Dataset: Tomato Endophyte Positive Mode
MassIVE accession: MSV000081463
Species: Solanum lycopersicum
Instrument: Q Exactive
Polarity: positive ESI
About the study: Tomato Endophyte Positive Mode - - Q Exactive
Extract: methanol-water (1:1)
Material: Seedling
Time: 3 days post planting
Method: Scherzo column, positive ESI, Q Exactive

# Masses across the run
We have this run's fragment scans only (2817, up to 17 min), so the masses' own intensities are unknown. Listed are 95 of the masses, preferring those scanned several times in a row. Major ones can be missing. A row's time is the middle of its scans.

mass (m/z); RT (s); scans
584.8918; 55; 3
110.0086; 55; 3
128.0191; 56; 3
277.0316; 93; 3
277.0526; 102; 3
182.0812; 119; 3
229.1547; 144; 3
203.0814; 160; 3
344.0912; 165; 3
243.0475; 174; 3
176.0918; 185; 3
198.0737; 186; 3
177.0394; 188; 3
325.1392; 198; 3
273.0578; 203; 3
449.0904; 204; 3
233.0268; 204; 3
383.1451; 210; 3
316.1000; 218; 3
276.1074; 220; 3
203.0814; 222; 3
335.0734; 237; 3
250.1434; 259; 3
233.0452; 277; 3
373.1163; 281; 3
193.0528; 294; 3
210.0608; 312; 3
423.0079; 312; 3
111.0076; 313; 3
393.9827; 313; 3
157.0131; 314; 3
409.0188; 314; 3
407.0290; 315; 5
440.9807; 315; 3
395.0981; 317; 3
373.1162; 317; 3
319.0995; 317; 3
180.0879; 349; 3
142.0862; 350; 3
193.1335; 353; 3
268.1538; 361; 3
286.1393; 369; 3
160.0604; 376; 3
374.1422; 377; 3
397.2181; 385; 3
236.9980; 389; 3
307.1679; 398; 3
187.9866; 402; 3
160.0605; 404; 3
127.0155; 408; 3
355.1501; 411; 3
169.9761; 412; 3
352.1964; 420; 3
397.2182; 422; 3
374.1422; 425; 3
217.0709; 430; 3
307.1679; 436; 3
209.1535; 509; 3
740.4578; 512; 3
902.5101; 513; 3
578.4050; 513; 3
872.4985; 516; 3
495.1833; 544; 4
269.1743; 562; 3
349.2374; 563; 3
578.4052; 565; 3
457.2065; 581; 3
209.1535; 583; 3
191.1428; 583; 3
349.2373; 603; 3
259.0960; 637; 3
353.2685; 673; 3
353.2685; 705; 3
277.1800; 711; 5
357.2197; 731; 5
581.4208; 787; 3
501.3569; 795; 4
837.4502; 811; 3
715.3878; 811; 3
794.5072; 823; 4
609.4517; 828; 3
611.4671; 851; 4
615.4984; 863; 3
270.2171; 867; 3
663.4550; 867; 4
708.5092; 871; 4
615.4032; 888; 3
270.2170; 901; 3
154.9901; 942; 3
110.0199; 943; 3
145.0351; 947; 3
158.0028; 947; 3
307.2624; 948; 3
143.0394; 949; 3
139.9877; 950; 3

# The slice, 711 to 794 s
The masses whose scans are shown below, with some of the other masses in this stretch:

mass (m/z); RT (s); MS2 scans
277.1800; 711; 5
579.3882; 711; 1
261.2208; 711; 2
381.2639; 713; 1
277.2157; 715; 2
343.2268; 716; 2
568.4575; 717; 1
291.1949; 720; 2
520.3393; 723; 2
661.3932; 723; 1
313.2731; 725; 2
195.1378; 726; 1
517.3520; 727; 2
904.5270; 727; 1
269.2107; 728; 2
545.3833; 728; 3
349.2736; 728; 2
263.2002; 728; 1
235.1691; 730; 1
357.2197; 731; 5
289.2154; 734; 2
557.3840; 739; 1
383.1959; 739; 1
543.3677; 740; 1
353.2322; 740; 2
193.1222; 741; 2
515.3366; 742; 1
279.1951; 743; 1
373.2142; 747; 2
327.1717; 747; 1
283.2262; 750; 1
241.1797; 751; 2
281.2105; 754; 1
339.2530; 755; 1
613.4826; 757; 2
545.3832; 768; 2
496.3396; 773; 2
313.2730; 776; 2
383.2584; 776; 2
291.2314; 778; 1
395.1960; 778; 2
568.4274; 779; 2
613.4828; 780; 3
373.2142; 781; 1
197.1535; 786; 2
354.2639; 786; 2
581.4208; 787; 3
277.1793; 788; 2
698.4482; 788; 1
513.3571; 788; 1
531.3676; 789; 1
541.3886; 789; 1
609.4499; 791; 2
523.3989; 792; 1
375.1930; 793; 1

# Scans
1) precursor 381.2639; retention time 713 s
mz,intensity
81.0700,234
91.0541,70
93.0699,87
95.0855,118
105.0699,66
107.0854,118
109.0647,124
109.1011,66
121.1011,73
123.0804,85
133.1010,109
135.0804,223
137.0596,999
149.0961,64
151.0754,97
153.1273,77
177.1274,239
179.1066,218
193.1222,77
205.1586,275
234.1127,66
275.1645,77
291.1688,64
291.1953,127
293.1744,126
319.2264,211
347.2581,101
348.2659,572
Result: Tentative formulas, best first: C22H37O5+, score 0.84. Under C22H37O5+: assigned ions: 319.2264 C20H31O3+, 293.1744 C17H25O4+, 291.1953 C18H27O3+, 205.1586 C14H21O+, 193.1222 C12H17O2+, 179.1066 C11H15O2+, 177.1274 C12H17O+, 153.1273 C10H17O+, 151.0754 C9H11O2+, 149.0961 C10H13O+, 137.0596 C8H9O2+, 135.0804 C9H11O+, 133.1010 C10H13+, 123.0804 C8H11O+, 121.1011 C9H13+, 109.1011 C8H13+, 109.0647 C7H9O+, 107.0854 C8H11+, 105.0699 C8H9+, 95.0855 C7H11+, 93.0699 C7H9+, 91.0541 C7H7+, 81.0700 C6H9+. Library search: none.

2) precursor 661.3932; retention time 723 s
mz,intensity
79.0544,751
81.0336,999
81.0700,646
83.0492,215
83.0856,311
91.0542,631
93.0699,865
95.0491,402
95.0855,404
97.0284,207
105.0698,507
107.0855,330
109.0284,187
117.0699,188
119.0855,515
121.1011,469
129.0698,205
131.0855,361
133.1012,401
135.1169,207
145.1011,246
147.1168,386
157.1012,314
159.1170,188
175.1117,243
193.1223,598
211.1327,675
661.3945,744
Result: Composition C37H57O10+; not identified further.
Peak formulas, by exact mass: 79.0544 C6H7+; 81.0336 C5H5O+; 81.0700 C6H9+; 83.0492 C5H7O+; 83.0856 C6H11+; 91.0542 C7H7+; 93.0699 C7H9+; 95.0491 C6H7O+; 95.0855 C7H11+; 97.0284 C5H5O2+; 105.0698 C8H9+; 107.0855 C8H11+; 109.0284 C6H5O2+; 117.0699 C9H9+; 119.0855 C9H11+; 121.1011 C9H13+; 129.0698 C10H9+; 131.0855 C10H11+; 133.1012 C10H13+; 135.1169 C10H15+; 145.1011 C11H13+; 147.1168 C11H15+; 157.1012 C12H13+; 159.1170 C12H15+; 175.1117 C12H15O+; 193.1223 C12H17O2+; 211.1327 C12H19O3+; 661.3945 C37H57O10+ (precursor)

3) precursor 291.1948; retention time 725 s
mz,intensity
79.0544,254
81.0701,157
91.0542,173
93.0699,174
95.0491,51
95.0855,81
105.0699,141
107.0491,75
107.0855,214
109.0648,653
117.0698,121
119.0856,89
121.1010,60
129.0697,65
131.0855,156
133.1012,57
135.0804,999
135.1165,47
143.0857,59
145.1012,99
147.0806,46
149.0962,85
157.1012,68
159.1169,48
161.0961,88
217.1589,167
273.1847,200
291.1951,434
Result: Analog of nandrolone (CC12CCC3C4=C(CCC3C1CCC2O)CC(=O)CC4); mass difference +15.9949, +O. Ion C18H27O3+, neutral C18H26O3. The formula is firmer than the structure.
Peak formulas, by exact mass: 79.0544 C6H7+; 81.0701 C6H9+; 91.0542 C7H7+; 93.0699 C7H9+; 95.0491 C6H7O+; 95.0855 C7H11+; 105.0699 C8H9+; 107.0491 C7H7O+; 107.0855 C8H11+; 109.0648 C7H9O+; 117.0698 C9H9+; 119.0856 C9H11+; 121.1010 C9H13+; 129.0697 C10H9+; 131.0855 C10H11+; 133.1012 C10H13+; 135.0804 C9H11O+; 135.1165 C10H15+; 143.0857 C11H11+; 145.1012 C11H13+; 147.0806 C10H11O+; 149.0962 C10H13O+; 157.1012 C12H13+; 159.1169 C12H15+; 161.0961 C11H13O+; 273.1847 C18H25O2+ (loss of H2O); 291.1951 C18H27O3+ (precursor)

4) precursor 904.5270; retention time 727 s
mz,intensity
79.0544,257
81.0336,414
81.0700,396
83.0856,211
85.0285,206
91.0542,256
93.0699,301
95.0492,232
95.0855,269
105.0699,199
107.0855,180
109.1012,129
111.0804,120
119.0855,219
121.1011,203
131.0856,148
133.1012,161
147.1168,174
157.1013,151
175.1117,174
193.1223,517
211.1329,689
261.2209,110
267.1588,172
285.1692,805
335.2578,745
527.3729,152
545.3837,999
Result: Likely formula C45H74O17 ([M+NH4]+, ion C45H78NO17+).
Peak formulas, by exact mass: 79.0544 C6H7+; 81.0336 C5H5O+; 81.0700 C6H9+; 83.0856 C6H11+; 85.0285 C4H5O2+; 91.0542 C7H7+; 93.0699 C7H9+; 95.0492 C6H7O+; 95.0855 C7H11+; 105.0699 C8H9+; 107.0855 C8H11+; 109.1012 C8H13+; 111.0804 C7H11O+; 119.0855 C9H11+; 121.1011 C9H13+; 131.0856 C10H11+; 133.1012 C10H13+; 147.1168 C11H15+; 157.1013 C12H13+; 175.1117 C12H15O+; 193.1223 C12H17O2+; 211.1329 C12H19O3+; 261.2209 C18H29O+; 267.1588 C15H23O4+; 285.1692 C15H25O5+; 335.2578 C21H35O3+; 527.3729 C33H51O5+; 545.3837 C33H53O6+

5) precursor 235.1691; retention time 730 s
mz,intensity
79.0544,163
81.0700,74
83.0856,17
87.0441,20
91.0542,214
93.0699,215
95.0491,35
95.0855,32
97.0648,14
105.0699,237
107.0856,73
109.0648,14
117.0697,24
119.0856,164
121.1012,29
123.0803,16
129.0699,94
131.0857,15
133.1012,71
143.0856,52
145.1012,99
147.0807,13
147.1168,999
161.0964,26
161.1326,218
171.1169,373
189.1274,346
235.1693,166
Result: Composition C15H23O2+; not identified further.
Peak formulas, by exact mass: 79.0544 C6H7+; 81.0700 C6H9+; 91.0542 C7H7+; 93.0699 C7H9+; 105.0699 C8H9+; 107.0856 C8H11+; 119.0856 C9H11+; 129.0699 C10H9+; 133.1012 C10H13+; 145.1012 C11H13+ (loss of C4H10O2); 147.1168 C11H15+ (loss of C4H8O2); 161.1326 C12H17+ (loss of C3H6O2); 171.1169 C13H15+; 189.1274 C13H17O+ (loss of C2H6O); 235.1693 C15H23O2+ (precursor)

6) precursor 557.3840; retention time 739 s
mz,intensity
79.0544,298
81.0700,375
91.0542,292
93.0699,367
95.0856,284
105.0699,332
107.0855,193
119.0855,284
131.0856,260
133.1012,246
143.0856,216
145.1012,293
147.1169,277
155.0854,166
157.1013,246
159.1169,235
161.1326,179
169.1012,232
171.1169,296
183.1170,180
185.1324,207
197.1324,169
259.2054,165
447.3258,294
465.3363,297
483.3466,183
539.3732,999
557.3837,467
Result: Composition C34H53O6+; not identified further.
Peak formulas, by exact mass: 79.0544 C6H7+; 81.0700 C6H9+; 91.0542 C7H7+; 93.0699 C7H9+; 95.0856 C7H11+; 105.0699 C8H9+; 107.0855 C8H11+; 119.0855 C9H11+; 131.0856 C10H11+; 133.1012 C10H13+; 143.0856 C11H11+; 145.1012 C11H13+; 147.1169 C11H15+; 155.0854 C12H11+; 157.1013 C12H13+; 159.1169 C12H15+; 161.1326 C12H17+; 169.1012 C13H13+; 171.1169 C13H15+; 183.1170 C14H15+; 185.1324 C14H17+; 197.1324 C15H17+; 259.2054 C18H27O+; 447.3258 C31H43O2+; 465.3363 C31H45O3+ (loss of C3H8O3); 483.3466 C31H47O4+ (loss of C3H6O2); 539.3732 C34H51O5+ (loss of H2O); 557.3837 C34H53O6+ (precursor)

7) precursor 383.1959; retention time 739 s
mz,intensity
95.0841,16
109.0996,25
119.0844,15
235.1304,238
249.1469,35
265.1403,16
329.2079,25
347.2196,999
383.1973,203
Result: Likely formula C19H33ClO4 ([M+Na]+, ion C19H33ClNaO4+).
Peak formulas, by exact mass: 235.1304 C12H20NaO3+; 347.2196 C19H32NaO4+ (loss of HCl); 383.1973 C19H33ClNaO4+ (precursor)

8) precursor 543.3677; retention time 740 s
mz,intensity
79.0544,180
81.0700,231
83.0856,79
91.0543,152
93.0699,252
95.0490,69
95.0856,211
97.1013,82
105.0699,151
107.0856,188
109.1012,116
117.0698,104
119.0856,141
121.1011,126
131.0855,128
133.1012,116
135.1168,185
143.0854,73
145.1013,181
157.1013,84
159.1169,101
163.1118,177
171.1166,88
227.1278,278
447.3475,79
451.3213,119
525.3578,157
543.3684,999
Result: Composition C33H51O6+; not identified further.
Peak formulas, by exact mass: 79.0544 C6H7+; 81.0700 C6H9+; 83.0856 C6H11+; 91.0543 C7H7+; 93.0699 C7H9+; 95.0490 C6H7O+; 95.0856 C7H11+; 97.1013 C7H13+; 105.0699 C8H9+; 107.0856 C8H11+; 109.1012 C8H13+; 117.0698 C9H9+; 119.0856 C9H11+; 121.1011 C9H13+; 131.0855 C10H11+; 133.1012 C10H13+; 135.1168 C10H15+; 143.0854 C11H11+; 145.1013 C11H13+; 157.1013 C12H13+; 159.1169 C12H15+; 163.1118 C11H15O+; 171.1166 C13H15+; 227.1278 C12H19O4+; 447.3475 C28H47O4+ (loss of C5H4O2); 451.3213 C30H43O3+ (loss of C3H8O3); 525.3578 C33H49O5+ (loss of H2O); 543.3684 C33H51O6+ (precursor)

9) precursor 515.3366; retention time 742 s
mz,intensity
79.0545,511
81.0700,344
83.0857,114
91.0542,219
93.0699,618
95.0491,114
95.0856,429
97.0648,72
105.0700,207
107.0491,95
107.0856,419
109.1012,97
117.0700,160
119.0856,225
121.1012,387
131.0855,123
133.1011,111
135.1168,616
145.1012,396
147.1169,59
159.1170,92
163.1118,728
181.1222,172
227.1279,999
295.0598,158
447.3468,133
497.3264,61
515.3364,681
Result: Composition C31H47O6+; not identified further.
Peak formulas, by exact mass: 79.0545 C6H7+; 81.0700 C6H9+; 83.0857 C6H11+; 91.0542 C7H7+; 93.0699 C7H9+; 95.0491 C6H7O+; 95.0856 C7H11+; 97.0648 C6H9O+; 105.0700 C8H9+; 107.0491 C7H7O+; 107.0856 C8H11+; 109.1012 C8H13+; 117.0700 C9H9+; 119.0856 C9H11+; 121.1012 C9H13+; 131.0855 C10H11+; 133.1011 C10H13+; 135.1168 C10H15+; 145.1012 C11H13+; 147.1169 C11H15+; 159.1170 C12H15+; 163.1118 C11H15O+; 181.1222 C11H17O2+; 227.1279 C12H19O4+; 497.3264 C31H45O5+ (loss of H2O); 515.3364 C31H47O6+ (precursor)

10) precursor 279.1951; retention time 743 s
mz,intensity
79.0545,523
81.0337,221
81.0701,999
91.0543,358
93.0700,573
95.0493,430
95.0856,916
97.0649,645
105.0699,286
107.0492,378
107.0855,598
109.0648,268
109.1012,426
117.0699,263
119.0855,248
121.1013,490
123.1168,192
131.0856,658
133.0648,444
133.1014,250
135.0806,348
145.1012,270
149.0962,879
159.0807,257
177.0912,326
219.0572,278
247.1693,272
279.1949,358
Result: Composition C17H27O3+; not identified further.
Peak formulas, by exact mass: 79.0545 C6H7+; 81.0337 C5H5O+; 81.0701 C6H9+; 91.0543 C7H7+; 93.0700 C7H9+; 95.0493 C6H7O+; 95.0856 C7H11+; 97.0649 C6H9O+; 105.0699 C8H9+; 107.0492 C7H7O+; 107.0855 C8H11+; 109.0648 C7H9O+; 109.1012 C8H13+; 117.0699 C9H9+; 119.0855 C9H11+; 121.1013 C9H13+; 123.1168 C9H15+; 131.0856 C10H11+; 133.0648 C9H9O+; 133.1014 C10H13+; 135.0806 C9H11O+; 145.1012 C11H13+; 149.0962 C10H13O+; 177.0912 C11H13O2+; 247.1693 C16H23O2+ (loss of CH4O); 279.1949 C17H27O3+ (precursor)

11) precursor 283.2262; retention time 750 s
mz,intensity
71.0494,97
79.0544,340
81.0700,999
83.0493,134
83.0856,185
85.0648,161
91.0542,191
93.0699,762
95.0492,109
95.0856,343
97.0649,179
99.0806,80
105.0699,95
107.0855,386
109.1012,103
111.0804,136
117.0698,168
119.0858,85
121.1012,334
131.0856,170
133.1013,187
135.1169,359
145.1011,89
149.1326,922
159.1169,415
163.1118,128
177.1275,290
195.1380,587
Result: Ion formula probably C17H31O3+.
Peak formulas, by exact mass: 71.0494 C4H7O+; 79.0544 C6H7+; 81.0700 C6H9+; 83.0493 C5H7O+; 83.0856 C6H11+; 85.0648 C5H9O+; 91.0542 C7H7+; 93.0699 C7H9+; 95.0492 C6H7O+; 95.0856 C7H11+; 97.0649 C6H9O+; 99.0806 C6H11O+; 105.0699 C8H9+; 107.0855 C8H11+; 109.1012 C8H13+; 111.0804 C7H11O+; 117.0698 C9H9+; 119.0858 C9H11+; 121.1012 C9H13+; 131.0856 C10H11+; 133.1013 C10H13+; 135.1169 C10H15+; 145.1011 C11H13+; 149.1326 C11H17+; 195.1380 C12H19O2+ (loss of C5H12O)

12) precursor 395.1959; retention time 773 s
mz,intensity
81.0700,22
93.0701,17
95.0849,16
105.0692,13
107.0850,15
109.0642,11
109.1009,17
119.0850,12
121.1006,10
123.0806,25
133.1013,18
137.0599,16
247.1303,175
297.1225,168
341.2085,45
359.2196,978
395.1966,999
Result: Likely formula C20H33ClO4 ([M+Na]+, ion C20H33ClNaO4+).
Peak formulas, by exact mass: 247.1303 C13H20NaO3+; 297.1225 C14H23ClNaO3+ (loss of C6H10O); 359.2196 C20H32NaO4+ (loss of HCl); 395.1966 C20H33ClNaO4+ (precursor)

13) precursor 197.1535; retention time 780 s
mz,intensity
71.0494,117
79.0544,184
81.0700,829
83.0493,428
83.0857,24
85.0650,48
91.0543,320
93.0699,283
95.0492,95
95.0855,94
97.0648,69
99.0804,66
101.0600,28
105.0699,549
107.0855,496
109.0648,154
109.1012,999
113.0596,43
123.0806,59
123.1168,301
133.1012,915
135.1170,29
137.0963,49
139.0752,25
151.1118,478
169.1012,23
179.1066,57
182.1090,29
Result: Composition C12H21O2+; not identified further.
Peak formulas, by exact mass: 71.0494 C4H7O+; 79.0544 C6H7+; 81.0700 C6H9+; 83.0493 C5H7O+; 85.0650 C5H9O+; 91.0543 C7H7+; 93.0699 C7H9+; 95.0492 C6H7O+; 95.0855 C7H11+; 97.0648 C6H9O+; 99.0804 C6H11O+ (loss of C6H10O); 105.0699 C8H9+; 107.0855 C8H11+ (loss of C4H10O2); 109.0648 C7H9O+ (loss of C5H12O); 109.1012 C8H13+ (loss of C4H8O2); 113.0596 C6H9O2+ (loss of C6H12); 123.0806 C8H11O+ (loss of C4H10O); 123.1168 C9H15+ (loss of C3H6O2); 133.1012 C10H13+; 137.0963 C9H13O+ (loss of C3H8O); 151.1118 C10H15O+ (loss of C2H6O)

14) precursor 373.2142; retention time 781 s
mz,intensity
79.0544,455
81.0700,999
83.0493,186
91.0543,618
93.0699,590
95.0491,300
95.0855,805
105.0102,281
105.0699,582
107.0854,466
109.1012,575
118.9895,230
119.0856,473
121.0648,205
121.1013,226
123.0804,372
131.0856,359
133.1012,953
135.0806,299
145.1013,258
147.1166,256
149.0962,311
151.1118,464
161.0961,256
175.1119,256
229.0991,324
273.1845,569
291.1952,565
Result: Elutes with scan 12, and the two masses fit one molecule, C20H33ClO4, as [M+Na]+ there and [M+H]+ here. Going by this scan only: Ion formula probably C21H34KO3+.
Peak formulas, by exact mass: 79.0544 C6H7+; 81.0700 C6H9+; 83.0493 C5H7O+; 91.0543 C7H7+; 93.0699 C7H9+; 95.0491 C6H7O+; 95.0855 C7H11+; 105.0102 C5H6K+; 105.0699 C8H9+; 107.0854 C8H11+; 109.1012 C8H13+; 118.9895 C5H4KO+; 119.0856 C9H11+; 121.0648 C8H9O+; 121.1013 C9H13+; 123.0804 C8H11O+; 131.0856 C10H11+; 133.1012 C10H13+; 135.0806 C9H11O+; 145.1013 C11H13+; 147.1166 C11H15+; 149.0962 C10H13O+; 151.1118 C10H15O+; 161.0961 C11H13O+; 175.1119 C12H15O+; 229.0991 C13H18KO+; 273.1845 C18H25O2+; 291.1952 C18H27O3+ (loss of C3H7K)

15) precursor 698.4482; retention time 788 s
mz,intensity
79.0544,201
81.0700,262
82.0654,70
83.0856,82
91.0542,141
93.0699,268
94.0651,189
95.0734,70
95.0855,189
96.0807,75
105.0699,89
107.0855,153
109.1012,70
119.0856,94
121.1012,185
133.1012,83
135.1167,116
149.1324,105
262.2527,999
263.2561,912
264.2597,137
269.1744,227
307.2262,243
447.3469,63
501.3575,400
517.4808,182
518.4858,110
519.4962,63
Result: Low-mass fragments fit 149.1324 C11H17+, 135.1167 C10H15+, 133.1012 C10H13+, 121.1012 C9H13+, 119.0856 C9H11+, 109.1012 C8H13+, 107.0855 C8H11+, 105.0699 C8H9+, 96.0807 C6H10N+, 95.0855 C7H11+, 94.0651 C6H8N+, 93.0699 C7H9+, 91.0542 C7H7+, 83.0856 C6H11+, 82.0654 C5H8N+, 81.0700 C6H9+, 79.0544 C6H7+. Formula: undetermined. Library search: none.

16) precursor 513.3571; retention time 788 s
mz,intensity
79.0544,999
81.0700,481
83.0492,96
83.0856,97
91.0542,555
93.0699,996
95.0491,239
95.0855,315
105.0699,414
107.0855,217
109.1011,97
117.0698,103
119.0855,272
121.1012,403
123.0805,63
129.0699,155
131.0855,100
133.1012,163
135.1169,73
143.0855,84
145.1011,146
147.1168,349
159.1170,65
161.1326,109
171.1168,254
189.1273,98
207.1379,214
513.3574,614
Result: Composition C32H49O5+; not identified further.
Peak formulas, by exact mass: 79.0544 C6H7+; 81.0700 C6H9+; 83.0492 C5H7O+; 83.0856 C6H11+; 91.0542 C7H7+; 93.0699 C7H9+; 95.0491 C6H7O+; 95.0855 C7H11+; 105.0699 C8H9+; 107.0855 C8H11+; 109.1011 C8H13+; 117.0698 C9H9+; 119.0855 C9H11+; 121.1012 C9H13+; 123.0805 C8H11O+; 129.0699 C10H9+; 131.0855 C10H11+; 133.1012 C10H13+; 135.1169 C10H15+; 143.0855 C11H11+; 145.1011 C11H13+; 147.1168 C11H15+; 159.1170 C12H15+; 161.1326 C12H17+; 171.1168 C13H15+; 189.1273 C13H17O+; 207.1379 C13H19O2+; 513.3574 C32H49O5+ (precursor)

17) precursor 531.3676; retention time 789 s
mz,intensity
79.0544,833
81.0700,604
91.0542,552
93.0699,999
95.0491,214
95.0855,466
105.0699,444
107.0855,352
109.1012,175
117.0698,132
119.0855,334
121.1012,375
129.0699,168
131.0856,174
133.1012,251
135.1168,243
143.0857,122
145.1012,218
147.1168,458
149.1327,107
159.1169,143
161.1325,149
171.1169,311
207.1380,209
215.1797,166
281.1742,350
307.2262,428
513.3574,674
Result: Composition C32H51O6+; not identified further.
Peak formulas, by exact mass: 79.0544 C6H7+; 81.0700 C6H9+; 91.0542 C7H7+; 93.0699 C7H9+; 95.0491 C6H7O+; 95.0855 C7H11+; 105.0699 C8H9+; 107.0855 C8H11+; 109.1012 C8H13+; 117.0698 C9H9+; 119.0855 C9H11+; 121.1012 C9H13+; 129.0699 C10H9+; 131.0856 C10H11+; 133.1012 C10H13+; 135.1168 C10H15+; 143.0857 C11H11+; 145.1012 C11H13+; 147.1168 C11H15+; 149.1327 C11H17+; 159.1169 C12H15+; 161.1325 C12H17+; 171.1169 C13H15+; 207.1380 C13H19O2+; 215.1797 C16H23+; 281.1742 C16H25O4+; 307.2262 C19H31O3+; 513.3574 C32H49O5+ (loss of H2O)

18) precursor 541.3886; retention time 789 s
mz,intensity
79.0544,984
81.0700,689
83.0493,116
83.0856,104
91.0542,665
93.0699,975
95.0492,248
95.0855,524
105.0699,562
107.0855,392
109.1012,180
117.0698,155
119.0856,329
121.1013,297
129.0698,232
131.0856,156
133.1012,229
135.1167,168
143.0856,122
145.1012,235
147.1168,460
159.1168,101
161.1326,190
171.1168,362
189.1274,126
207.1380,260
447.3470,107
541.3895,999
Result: Composition C34H53O5+; not identified further.
Peak formulas, by exact mass: 79.0544 C6H7+; 81.0700 C6H9+; 83.0493 C5H7O+; 83.0856 C6H11+; 91.0542 C7H7+; 93.0699 C7H9+; 95.0492 C6H7O+; 95.0855 C7H11+; 105.0699 C8H9+; 107.0855 C8H11+; 109.1012 C8H13+; 117.0698 C9H9+; 119.0856 C9H11+; 121.1013 C9H13+; 129.0698 C10H9+; 131.0856 C10H11+; 133.1012 C10H13+; 135.1167 C10H15+; 143.0856 C11H11+; 145.1012 C11H13+; 147.1168 C11H15+; 159.1168 C12H15+; 161.1326 C12H17+; 171.1168 C13H15+; 189.1274 C13H17O+; 207.1380 C13H19O2+; 447.3470 C28H47O4+ (loss of C6H6O); 541.3895 C34H53O5+ (precursor)

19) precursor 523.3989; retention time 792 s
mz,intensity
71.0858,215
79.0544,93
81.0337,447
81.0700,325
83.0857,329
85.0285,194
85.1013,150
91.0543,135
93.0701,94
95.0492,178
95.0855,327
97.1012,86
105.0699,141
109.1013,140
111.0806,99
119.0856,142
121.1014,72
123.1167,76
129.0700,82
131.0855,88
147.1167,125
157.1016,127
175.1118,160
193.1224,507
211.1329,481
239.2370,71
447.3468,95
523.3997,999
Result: Composition C31H55O6+; not identified further.
Peak formulas, by exact mass: 71.0858 C5H11+; 79.0544 C6H7+; 81.0337 C5H5O+; 81.0700 C6H9+; 83.0857 C6H11+; 85.0285 C4H5O2+; 85.1013 C6H13+; 91.0543 C7H7+; 93.0701 C7H9+; 95.0492 C6H7O+; 95.0855 C7H11+; 97.1012 C7H13+; 105.0699 C8H9+; 109.1013 C8H13+; 111.0806 C7H11O+; 119.0856 C9H11+; 121.1014 C9H13+; 123.1167 C9H15+; 129.0700 C10H9+; 131.0855 C10H11+; 147.1167 C11H15+; 157.1016 C12H13+; 175.1118 C12H15O+; 193.1224 C12H17O2+; 211.1329 C12H19O3+; 239.2370 C16H31O+; 447.3468 C28H47O4+ (loss of C3H8O2); 523.3997 C31H55O6+ (precursor)

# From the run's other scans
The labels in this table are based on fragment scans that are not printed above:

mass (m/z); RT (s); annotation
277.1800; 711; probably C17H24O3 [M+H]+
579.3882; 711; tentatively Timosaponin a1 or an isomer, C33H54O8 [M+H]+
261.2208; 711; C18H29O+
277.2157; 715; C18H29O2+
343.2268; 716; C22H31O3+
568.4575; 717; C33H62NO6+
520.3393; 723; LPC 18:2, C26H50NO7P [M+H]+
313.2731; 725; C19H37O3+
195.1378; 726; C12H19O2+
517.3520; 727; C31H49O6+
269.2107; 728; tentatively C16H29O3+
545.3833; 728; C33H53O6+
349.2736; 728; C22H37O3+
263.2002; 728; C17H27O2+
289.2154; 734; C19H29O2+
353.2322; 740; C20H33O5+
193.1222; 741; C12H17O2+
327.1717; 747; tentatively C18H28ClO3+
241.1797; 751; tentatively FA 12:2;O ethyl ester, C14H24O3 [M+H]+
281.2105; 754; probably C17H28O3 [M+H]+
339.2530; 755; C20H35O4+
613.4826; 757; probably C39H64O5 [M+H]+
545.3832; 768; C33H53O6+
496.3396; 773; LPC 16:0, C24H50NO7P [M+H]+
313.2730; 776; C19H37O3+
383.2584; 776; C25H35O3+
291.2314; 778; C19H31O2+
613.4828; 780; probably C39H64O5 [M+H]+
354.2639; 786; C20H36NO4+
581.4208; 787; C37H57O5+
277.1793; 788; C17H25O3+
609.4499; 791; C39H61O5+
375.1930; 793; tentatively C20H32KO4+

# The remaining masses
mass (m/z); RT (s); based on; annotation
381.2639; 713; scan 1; unknown
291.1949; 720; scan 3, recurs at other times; C18H27O3+ (perhaps background, or a peak's tail)
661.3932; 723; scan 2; C37H57O10+
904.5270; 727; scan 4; probably C45H74O17 [M+NH4]+
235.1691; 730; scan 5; C15H23O2+
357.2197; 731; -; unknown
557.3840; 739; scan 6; C34H53O6+
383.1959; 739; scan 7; probably C19H33ClO4 [M+Na]+
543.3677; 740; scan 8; C33H51O6+
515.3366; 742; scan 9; C31H47O6+
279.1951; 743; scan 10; C17H27O3+
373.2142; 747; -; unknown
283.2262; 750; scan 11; tentatively C17H31O3+
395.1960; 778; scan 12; probably C20H33ClO4 [M+Na]+
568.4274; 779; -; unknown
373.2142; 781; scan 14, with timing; tentatively C21H34KO3+, though it may just be [M+H]+ of the molecule that gives 395.1960 (C20H33ClO4)
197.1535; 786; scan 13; C12H21O2+
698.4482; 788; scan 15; unknown
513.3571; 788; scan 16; C32H49O5+
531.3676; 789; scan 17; C32H51O6+
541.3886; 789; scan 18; C34H53O5+
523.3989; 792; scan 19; C31H55O6+